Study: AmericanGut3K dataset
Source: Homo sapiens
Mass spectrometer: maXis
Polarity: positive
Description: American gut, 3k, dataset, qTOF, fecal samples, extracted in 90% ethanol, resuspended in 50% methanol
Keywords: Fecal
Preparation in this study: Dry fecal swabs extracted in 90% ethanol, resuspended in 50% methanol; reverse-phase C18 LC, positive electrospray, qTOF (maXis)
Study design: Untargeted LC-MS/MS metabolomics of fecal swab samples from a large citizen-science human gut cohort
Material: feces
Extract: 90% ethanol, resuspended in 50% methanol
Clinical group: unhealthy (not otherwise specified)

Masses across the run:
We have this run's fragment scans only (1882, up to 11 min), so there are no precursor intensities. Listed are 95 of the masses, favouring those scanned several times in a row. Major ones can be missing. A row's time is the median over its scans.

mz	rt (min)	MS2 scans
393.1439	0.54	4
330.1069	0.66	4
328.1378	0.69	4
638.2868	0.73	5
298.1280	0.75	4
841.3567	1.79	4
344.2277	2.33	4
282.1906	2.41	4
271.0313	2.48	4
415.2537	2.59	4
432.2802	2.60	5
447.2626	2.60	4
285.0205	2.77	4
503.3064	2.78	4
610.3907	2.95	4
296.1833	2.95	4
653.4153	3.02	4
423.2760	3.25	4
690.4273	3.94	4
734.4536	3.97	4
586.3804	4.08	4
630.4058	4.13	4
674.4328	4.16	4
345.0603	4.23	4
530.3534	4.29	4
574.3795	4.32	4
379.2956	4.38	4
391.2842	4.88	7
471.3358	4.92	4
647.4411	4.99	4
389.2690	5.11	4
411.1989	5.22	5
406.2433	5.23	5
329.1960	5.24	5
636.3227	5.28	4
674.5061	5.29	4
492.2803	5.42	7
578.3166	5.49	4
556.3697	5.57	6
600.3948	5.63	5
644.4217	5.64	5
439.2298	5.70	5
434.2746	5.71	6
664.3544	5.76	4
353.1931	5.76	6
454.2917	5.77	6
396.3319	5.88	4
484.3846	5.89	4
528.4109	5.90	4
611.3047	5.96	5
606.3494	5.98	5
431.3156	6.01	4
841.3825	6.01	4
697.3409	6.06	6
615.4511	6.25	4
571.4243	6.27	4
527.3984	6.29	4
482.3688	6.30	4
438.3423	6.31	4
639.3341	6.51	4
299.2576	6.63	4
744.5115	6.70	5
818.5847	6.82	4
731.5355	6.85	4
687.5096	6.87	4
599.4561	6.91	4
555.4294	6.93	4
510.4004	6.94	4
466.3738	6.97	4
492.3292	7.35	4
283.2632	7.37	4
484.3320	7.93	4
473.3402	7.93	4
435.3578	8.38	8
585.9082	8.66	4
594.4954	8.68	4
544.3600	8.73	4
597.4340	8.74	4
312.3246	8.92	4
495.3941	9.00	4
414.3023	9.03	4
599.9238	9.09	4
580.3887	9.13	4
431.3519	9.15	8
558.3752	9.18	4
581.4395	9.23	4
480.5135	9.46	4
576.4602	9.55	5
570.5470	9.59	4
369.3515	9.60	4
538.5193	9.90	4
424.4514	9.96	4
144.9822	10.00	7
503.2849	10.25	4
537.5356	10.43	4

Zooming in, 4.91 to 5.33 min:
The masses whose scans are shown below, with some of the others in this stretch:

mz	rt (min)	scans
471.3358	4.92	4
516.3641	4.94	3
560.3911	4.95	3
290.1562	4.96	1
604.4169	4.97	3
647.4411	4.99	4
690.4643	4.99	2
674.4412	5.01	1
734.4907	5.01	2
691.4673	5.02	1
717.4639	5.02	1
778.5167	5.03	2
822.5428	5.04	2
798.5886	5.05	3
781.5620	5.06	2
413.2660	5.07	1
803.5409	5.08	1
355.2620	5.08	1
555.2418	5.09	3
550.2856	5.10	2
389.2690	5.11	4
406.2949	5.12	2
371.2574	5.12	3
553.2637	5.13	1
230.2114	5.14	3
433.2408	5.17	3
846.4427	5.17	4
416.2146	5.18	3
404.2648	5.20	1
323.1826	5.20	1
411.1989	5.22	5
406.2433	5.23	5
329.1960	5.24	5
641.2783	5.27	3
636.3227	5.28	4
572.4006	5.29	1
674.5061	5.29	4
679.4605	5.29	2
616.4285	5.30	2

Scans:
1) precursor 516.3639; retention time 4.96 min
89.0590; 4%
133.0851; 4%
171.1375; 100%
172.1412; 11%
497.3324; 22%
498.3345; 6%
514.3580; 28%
Candidate ion formulas, none certain: C26H50N3O7+, score 0.09.

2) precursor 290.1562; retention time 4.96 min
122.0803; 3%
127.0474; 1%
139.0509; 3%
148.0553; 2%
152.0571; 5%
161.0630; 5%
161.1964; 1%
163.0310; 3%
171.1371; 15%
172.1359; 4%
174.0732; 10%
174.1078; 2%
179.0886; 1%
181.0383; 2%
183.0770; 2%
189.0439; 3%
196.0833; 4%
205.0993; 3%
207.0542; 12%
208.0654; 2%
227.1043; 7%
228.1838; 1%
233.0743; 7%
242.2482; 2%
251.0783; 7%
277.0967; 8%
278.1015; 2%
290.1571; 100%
Small ions: 122.0803 C4H12NO3+.

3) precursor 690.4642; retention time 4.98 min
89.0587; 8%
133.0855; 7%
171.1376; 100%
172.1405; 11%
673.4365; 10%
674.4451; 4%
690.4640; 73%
Likely CCCCCCCC(=O)OCCOCCOCCOCCOCCOCCOCCOCCOCCOCCOCCOCCO (C32H64O14, [M+NH4]+). Class: Fatty Acyls.
Peak assignments: m/z 690.4640 C32H68NO14+ (precursor); m/z 673.4365 C32H65O14+ (loss of NH3); m/z 171.1376 C10H19O2+ from *CCOC(=O)CCCCCCC; m/z 133.0855 C6H13O3+ from *CCOCCOCCO; m/z 89.0587 C4H9O2+ from *CCOCCO
Ranked candidates for C32H64O14 [M+NH4]+: CCCCCCCC(=O)OCCOCCOCCOCCOCCOCCOCCOCCOCCOCCOCCOCCO: 78%; other: 22%

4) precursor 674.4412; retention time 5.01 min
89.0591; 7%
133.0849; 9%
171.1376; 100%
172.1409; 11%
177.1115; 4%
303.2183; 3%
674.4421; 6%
Small ions: 89.0591 C4H9O2+. Candidate ion formulas, none certain: C35H65NO9P+, score 0.13.

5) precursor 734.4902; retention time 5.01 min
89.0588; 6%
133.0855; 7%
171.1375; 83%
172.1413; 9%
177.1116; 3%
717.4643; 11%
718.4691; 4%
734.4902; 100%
Likely CCCCCCCC(=O)OCCOCCOCCOCCOCCOCCOCCOCCOCCOCCOCCOCCOCCO (C34H68O15, [M+NH4]+). Class: Fatty Acyls.
Peak assignments: m/z 734.4902 C34H72NO15+ (precursor); m/z 717.4643 C34H69O15+ (loss of NH3); m/z 171.1375 C10H19O2+ from *CCOC(=O)CCCCCCC; m/z 133.0855 C6H13O3+ from *CCOCCOCCO; m/z 89.0588 C4H9O2+ from *CCOCCO
Ranked candidates for C34H68O15 [M+NH4]+: CCCCCCCC(=O)OCCOCCOCCOCCOCCOCCOCCOCCOCCOCCOCCOCCOCCO: 74%; CCCCC(CC)C(=O)OCCOCCOCCOCCOCCOCCOCCOCCOCCOCCOCCOCCOCCO: 4%; other: 22%

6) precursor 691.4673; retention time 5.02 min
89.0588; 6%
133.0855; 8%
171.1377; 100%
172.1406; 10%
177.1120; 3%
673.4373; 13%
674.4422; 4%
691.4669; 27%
Tentatively CCCCCCCC(=O)OCCOCCOCCOCCOCCOCCOCCOCCOCCOCCOCCOCCO (C32H64O14, [M+NH4]+). The selected precursor is its M+1 isotope peak.

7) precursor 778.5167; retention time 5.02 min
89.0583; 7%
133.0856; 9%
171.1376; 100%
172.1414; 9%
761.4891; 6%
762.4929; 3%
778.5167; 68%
Likely CCCCCCCC(=O)OCCOCCOCCOCCOCCOCCOCCOCCOCCOCCOCCOCCOCCOCCO (C36H72O16, [M+NH4]+).
Peak assignments: m/z 778.5167 C36H76NO16+ (precursor); m/z 761.4891 C36H73O16+ (loss of NH3); m/z 171.1376 C10H19O2+ from *CCOC(=O)CCCCCCC; m/z 133.0856 C6H13O3+ from *CCOCCOCCO
Ranked candidates for C36H72O16 [M+NH4]+: CCCCCCCC(=O)OCCOCCOCCOCCOCCOCCOCCOCCOCCOCCOCCOCCOCCOCCO: 72%; CCCCC(CC)C(=O)OCCOCCOCCOCCOCCOCCOCCOCCOCCOCCOCCOCCOCCOCCO: 4%; other: 24%

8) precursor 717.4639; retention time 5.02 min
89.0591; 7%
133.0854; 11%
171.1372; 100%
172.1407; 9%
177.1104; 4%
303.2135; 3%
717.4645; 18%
Elutes with scan 5, and the two masses fit one molecule, C34H68O15, as [M+NH4]+ there and [M+H]+ here. Likely CCCCCCCC(=O)OCCOCCOCCOCCOCCOCCOCCOCCOCCOCCOCCOCCOCCO (C34H68O15, [M+H]+).
Peak assignments: m/z 717.4645 C34H69O15+ (precursor); m/z 171.1372 C10H19O2+ from *CCOC(=O)CCCCCCC; m/z 133.0854 C6H13O3+ from *CCOCCOCCO; m/z 89.0591 C4H9O2+ from *CCOCCO
Ranked candidates for C34H68O15 [M+H]+: CCCCCCCC(=O)OCCOCCOCCOCCOCCOCCOCCOCCOCCOCCOCCOCCOCCO: 75%; other: 25%

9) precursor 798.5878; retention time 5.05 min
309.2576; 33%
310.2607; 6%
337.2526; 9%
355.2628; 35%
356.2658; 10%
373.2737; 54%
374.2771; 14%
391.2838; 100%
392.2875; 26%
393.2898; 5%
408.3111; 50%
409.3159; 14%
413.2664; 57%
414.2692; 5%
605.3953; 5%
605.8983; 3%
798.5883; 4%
Best ion formula, uncertain: C48H80NO8+. This ion alone may not settle the call.
Peak assignments: m/z 798.5883 C48H80NO8+ (precursor); m/z 413.2664 C26H37O4+; m/z 408.3111 C24H42NO4+; m/z 391.2838 C24H39O4+; m/z 373.2737 C24H37O3+; m/z 355.2628 C24H35O2+; m/z 337.2526 C24H33O+; m/z 309.2576 C23H33+

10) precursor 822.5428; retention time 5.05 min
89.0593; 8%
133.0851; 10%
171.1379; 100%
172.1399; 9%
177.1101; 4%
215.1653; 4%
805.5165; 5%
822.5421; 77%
Likely CCCCCCCC(=O)OCCOCCOCCOCCOCCOCCOCCOCCOCCOCCOCCOCCOCCOCCOCCO (C38H76O17, [M+NH4]+).
Peak assignments: m/z 822.5421 C38H80NO17+ (precursor); m/z 805.5165 C38H77O17+ (loss of NH3); m/z 171.1379 C10H19O2+ from *CCOC(=O)CCCCCCC; m/z 133.0851 C6H13O3+ from *CCOCCOCCO; m/z 89.0593 C4H9O2+ from *CCOCCO
Ranked candidates for C38H76O17 [M+NH4]+: CCCCCCCC(=O)OCCOCCOCCOCCOCCOCCOCCOCCOCCOCCOCCOCCOCCOCCOCCO: 73%; CCCCC(CC)C(=O)OCCOCCOCCOCCOCCOCCOCCOCCOCCOCCOCCOCCOCCOCCOCCO: 4%; other: 23%

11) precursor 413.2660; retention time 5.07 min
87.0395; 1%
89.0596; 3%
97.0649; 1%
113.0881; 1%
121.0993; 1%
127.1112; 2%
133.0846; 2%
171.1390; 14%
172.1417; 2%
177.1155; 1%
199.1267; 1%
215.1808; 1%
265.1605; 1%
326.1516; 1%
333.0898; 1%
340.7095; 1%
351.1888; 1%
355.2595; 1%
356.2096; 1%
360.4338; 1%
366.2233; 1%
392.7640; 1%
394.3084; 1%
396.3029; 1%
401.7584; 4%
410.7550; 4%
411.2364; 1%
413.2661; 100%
Composition C24H38NaO4+; not identified further. This ion alone may not settle the call.

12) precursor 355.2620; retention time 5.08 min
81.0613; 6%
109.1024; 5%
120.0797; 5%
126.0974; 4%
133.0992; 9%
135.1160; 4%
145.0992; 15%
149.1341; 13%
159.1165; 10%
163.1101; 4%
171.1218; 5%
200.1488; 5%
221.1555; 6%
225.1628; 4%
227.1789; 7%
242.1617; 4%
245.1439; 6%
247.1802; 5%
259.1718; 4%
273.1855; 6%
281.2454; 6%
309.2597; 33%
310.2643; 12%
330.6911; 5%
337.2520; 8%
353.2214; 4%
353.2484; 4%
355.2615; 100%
Precursor loses H2O to 337.2520. Small ions: 159.1165 C12H15+, 135.1160 C10H15+, 120.0797 C8H10N+.

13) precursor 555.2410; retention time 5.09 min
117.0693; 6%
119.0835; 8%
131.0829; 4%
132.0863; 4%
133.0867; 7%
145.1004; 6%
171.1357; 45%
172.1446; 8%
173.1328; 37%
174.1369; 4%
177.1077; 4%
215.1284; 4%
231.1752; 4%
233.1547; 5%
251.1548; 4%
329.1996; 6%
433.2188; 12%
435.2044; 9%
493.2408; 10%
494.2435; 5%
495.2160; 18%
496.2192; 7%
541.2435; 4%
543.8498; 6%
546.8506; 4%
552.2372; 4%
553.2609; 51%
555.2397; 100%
Best ion formula, uncertain: C25H40NaO12+. This ion alone may not settle the call.

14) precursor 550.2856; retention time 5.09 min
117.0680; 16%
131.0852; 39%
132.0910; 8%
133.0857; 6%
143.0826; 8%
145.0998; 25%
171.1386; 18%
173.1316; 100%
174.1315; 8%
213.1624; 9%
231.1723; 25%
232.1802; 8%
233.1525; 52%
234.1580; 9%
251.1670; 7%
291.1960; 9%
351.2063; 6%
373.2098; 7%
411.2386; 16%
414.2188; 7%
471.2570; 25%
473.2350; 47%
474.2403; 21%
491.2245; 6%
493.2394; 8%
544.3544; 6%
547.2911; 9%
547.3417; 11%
Best ion formula, uncertain: C25H44NO12+. This scan alone may not settle the call.
Peak assignments: m/z 473.2350 C23H37O10+ (loss of C2H7NO2); m/z 471.2570 C24H39O9+ (loss of CH5NO3); m/z 411.2386 C22H35O7+ (loss of C3H9NO5); m/z 291.1960 C18H27O3+; m/z 233.1525 C15H21O2+; m/z 213.1624 C16H21+; m/z 173.1316 C13H17+; m/z 171.1386 C10H19O2+; m/z 133.0857 C6H13O3+; m/z 131.0852 C10H11+

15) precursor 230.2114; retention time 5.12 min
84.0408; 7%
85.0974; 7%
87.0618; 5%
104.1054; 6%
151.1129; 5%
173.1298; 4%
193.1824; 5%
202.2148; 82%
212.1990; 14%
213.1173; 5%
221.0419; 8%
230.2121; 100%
Composition C13H28NO2+; not identified further. This scan alone may not settle the call.

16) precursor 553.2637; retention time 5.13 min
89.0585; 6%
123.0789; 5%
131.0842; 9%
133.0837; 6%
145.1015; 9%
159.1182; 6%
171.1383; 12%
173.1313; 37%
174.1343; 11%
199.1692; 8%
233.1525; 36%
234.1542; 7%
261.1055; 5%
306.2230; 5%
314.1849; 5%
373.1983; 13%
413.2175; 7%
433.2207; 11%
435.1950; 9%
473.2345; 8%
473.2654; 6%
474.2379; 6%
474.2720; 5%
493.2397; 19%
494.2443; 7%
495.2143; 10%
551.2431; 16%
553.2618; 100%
Ion C26H42NaO11+, likely [M+Na]+ of C26H42O11; structure open.
Peak assignments: m/z 553.2618 C26H42NaO11+ (precursor); m/z 493.2397 C24H38NaO9+ (loss of C2H4O2); m/z 413.2175 C21H33O8+ (loss of C5H9NaO3); m/z 373.1983 C20H30NaO5+ (loss of C6H12O6); m/z 314.1849 C18H27NaO3+•; m/z 233.1525 C15H21O2+; m/z 199.1692 C12H23O2+; m/z 173.1313 C13H17+; m/z 171.1383 C10H19O2+; m/z 145.1015 C11H13+; m/z 131.0842 C10H11+; m/z 89.0585 C4H9O2+

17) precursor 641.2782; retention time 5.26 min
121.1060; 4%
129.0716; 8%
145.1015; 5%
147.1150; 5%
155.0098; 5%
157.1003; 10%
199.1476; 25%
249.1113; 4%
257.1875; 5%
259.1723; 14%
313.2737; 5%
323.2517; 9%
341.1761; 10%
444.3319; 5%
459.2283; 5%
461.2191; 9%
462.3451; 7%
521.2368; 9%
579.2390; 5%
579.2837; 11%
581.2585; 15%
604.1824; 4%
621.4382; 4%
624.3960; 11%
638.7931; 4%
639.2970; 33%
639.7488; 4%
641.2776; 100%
Precursor loses C2H4O2 to 581.2585. Small ions: 157.1003 C12H13+, 145.1015 C11H13+.

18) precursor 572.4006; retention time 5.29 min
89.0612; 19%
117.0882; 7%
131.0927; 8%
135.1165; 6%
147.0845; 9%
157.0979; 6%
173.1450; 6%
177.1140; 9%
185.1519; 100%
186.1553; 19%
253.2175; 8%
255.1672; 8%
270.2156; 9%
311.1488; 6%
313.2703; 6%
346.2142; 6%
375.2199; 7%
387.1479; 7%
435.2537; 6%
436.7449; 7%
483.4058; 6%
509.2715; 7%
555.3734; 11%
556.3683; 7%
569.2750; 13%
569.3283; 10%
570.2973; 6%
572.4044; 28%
Best ion formula, uncertain: C27H58NO11+. This spectrum alone may not be enough to confirm it.

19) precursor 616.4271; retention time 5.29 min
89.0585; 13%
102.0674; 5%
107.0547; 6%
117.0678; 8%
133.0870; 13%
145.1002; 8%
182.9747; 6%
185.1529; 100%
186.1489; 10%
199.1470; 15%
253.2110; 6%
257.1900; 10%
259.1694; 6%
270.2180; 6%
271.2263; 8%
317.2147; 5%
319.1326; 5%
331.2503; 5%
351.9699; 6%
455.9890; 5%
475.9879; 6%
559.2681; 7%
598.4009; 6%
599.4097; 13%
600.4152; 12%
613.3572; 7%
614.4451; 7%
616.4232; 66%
Best ion formula, uncertain: C29H62NO12+.
Peak assignments: m/z 616.4232 C29H62NO12+ (precursor); m/z 271.2263 C16H31O3+; m/z 259.1694 C17H23O2+; m/z 257.1900 C18H25O+; m/z 199.1470 C15H19+; m/z 186.1489 C10H20NO2+; m/z 185.1529 C11H21O2+; m/z 145.1002 C11H13+

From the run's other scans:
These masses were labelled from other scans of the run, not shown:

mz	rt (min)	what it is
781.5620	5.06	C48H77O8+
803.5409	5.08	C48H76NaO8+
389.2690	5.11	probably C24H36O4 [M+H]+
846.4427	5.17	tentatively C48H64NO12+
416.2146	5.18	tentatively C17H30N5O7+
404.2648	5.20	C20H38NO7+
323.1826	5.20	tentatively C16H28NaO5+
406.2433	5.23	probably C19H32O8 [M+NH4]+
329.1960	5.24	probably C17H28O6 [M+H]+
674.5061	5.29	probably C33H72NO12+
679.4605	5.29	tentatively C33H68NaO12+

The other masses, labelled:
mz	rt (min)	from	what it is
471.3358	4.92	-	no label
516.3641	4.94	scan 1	no label
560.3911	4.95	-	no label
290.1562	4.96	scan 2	no label
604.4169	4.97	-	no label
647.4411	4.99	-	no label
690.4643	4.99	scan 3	likely CCCCCCCC(=O)OCCOCCOCCOCCOCCOCCOCCOCCOCCOCCOCCOCCO, C32H64O14 [M+NH4]+, usually a lab contaminant
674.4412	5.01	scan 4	no label
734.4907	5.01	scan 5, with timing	probably [M+NH4]+ of the molecule that gives 717.4639 (C34H68O15), usually a lab contaminant
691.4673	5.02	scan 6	perhaps an isotope peak of C32H68NO14+
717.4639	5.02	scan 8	likely CCCCCCCC(=O)OCCOCCOCCOCCOCCOCCOCCOCCOCCOCCOCCOCCOCCO, C34H68O15 [M+H]+, usually a lab contaminant
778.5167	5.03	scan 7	likely CCCCCCCC(=O)OCCOCCOCCOCCOCCOCCOCCOCCOCCOCCOCCOCCOCCOCCO, C36H72O16 [M+NH4]+, usually a lab contaminant
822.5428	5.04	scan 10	likely CCCCCCCC(=O)OCCOCCOCCOCCOCCOCCOCCOCCOCCOCCOCCOCCOCCOCCOCCO, C38H76O17 [M+NH4]+, usually a lab contaminant
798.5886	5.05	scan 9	tentatively C48H80NO8+
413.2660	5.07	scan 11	probably C24H38NaO4+
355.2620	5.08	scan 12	no label
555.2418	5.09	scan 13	tentatively C25H40NaO12+
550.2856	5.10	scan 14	tentatively C25H44NO12+
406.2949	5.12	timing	probably [M+NH4]+ of the molecule that gives 389.2690 (C24H36O4)
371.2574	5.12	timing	probably [M+H-H2O]+ of the molecule that gives 389.2690 (C24H36O4)
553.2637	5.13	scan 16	probably C26H42O11 [M+Na]+
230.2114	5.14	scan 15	probably C13H28NO2+
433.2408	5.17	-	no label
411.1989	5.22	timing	probably [M+Na]+ of the molecule that gives 406.2433 (C19H32O8)
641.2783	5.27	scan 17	no label
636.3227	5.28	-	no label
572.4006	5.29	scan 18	tentatively C27H58NO11+
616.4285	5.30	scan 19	tentatively C29H62NO12+

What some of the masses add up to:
- At 5.02 min, 2 masses probably come from one molecule, likely CCCCCCCC(=O)OCCOCCOCCOCCOCCOCCOCCOCCOCCOCCOCCOCCOCCO (C34H68O15), usually a lab contaminant: 717.4639 [M+H]+ and 734.4907 [M+NH4]+.
- At 5.11 min, 3 masses probably come from one molecule, C24H36O4: 389.2690 [M+H]+, 406.2949 [M+NH4]+ and 371.2574 [M+H-H2O]+.
- At 5.23 min, 2 masses probably come from one molecule, C19H32O8: 406.2433 [M+NH4]+ and 411.1989 [M+Na]+.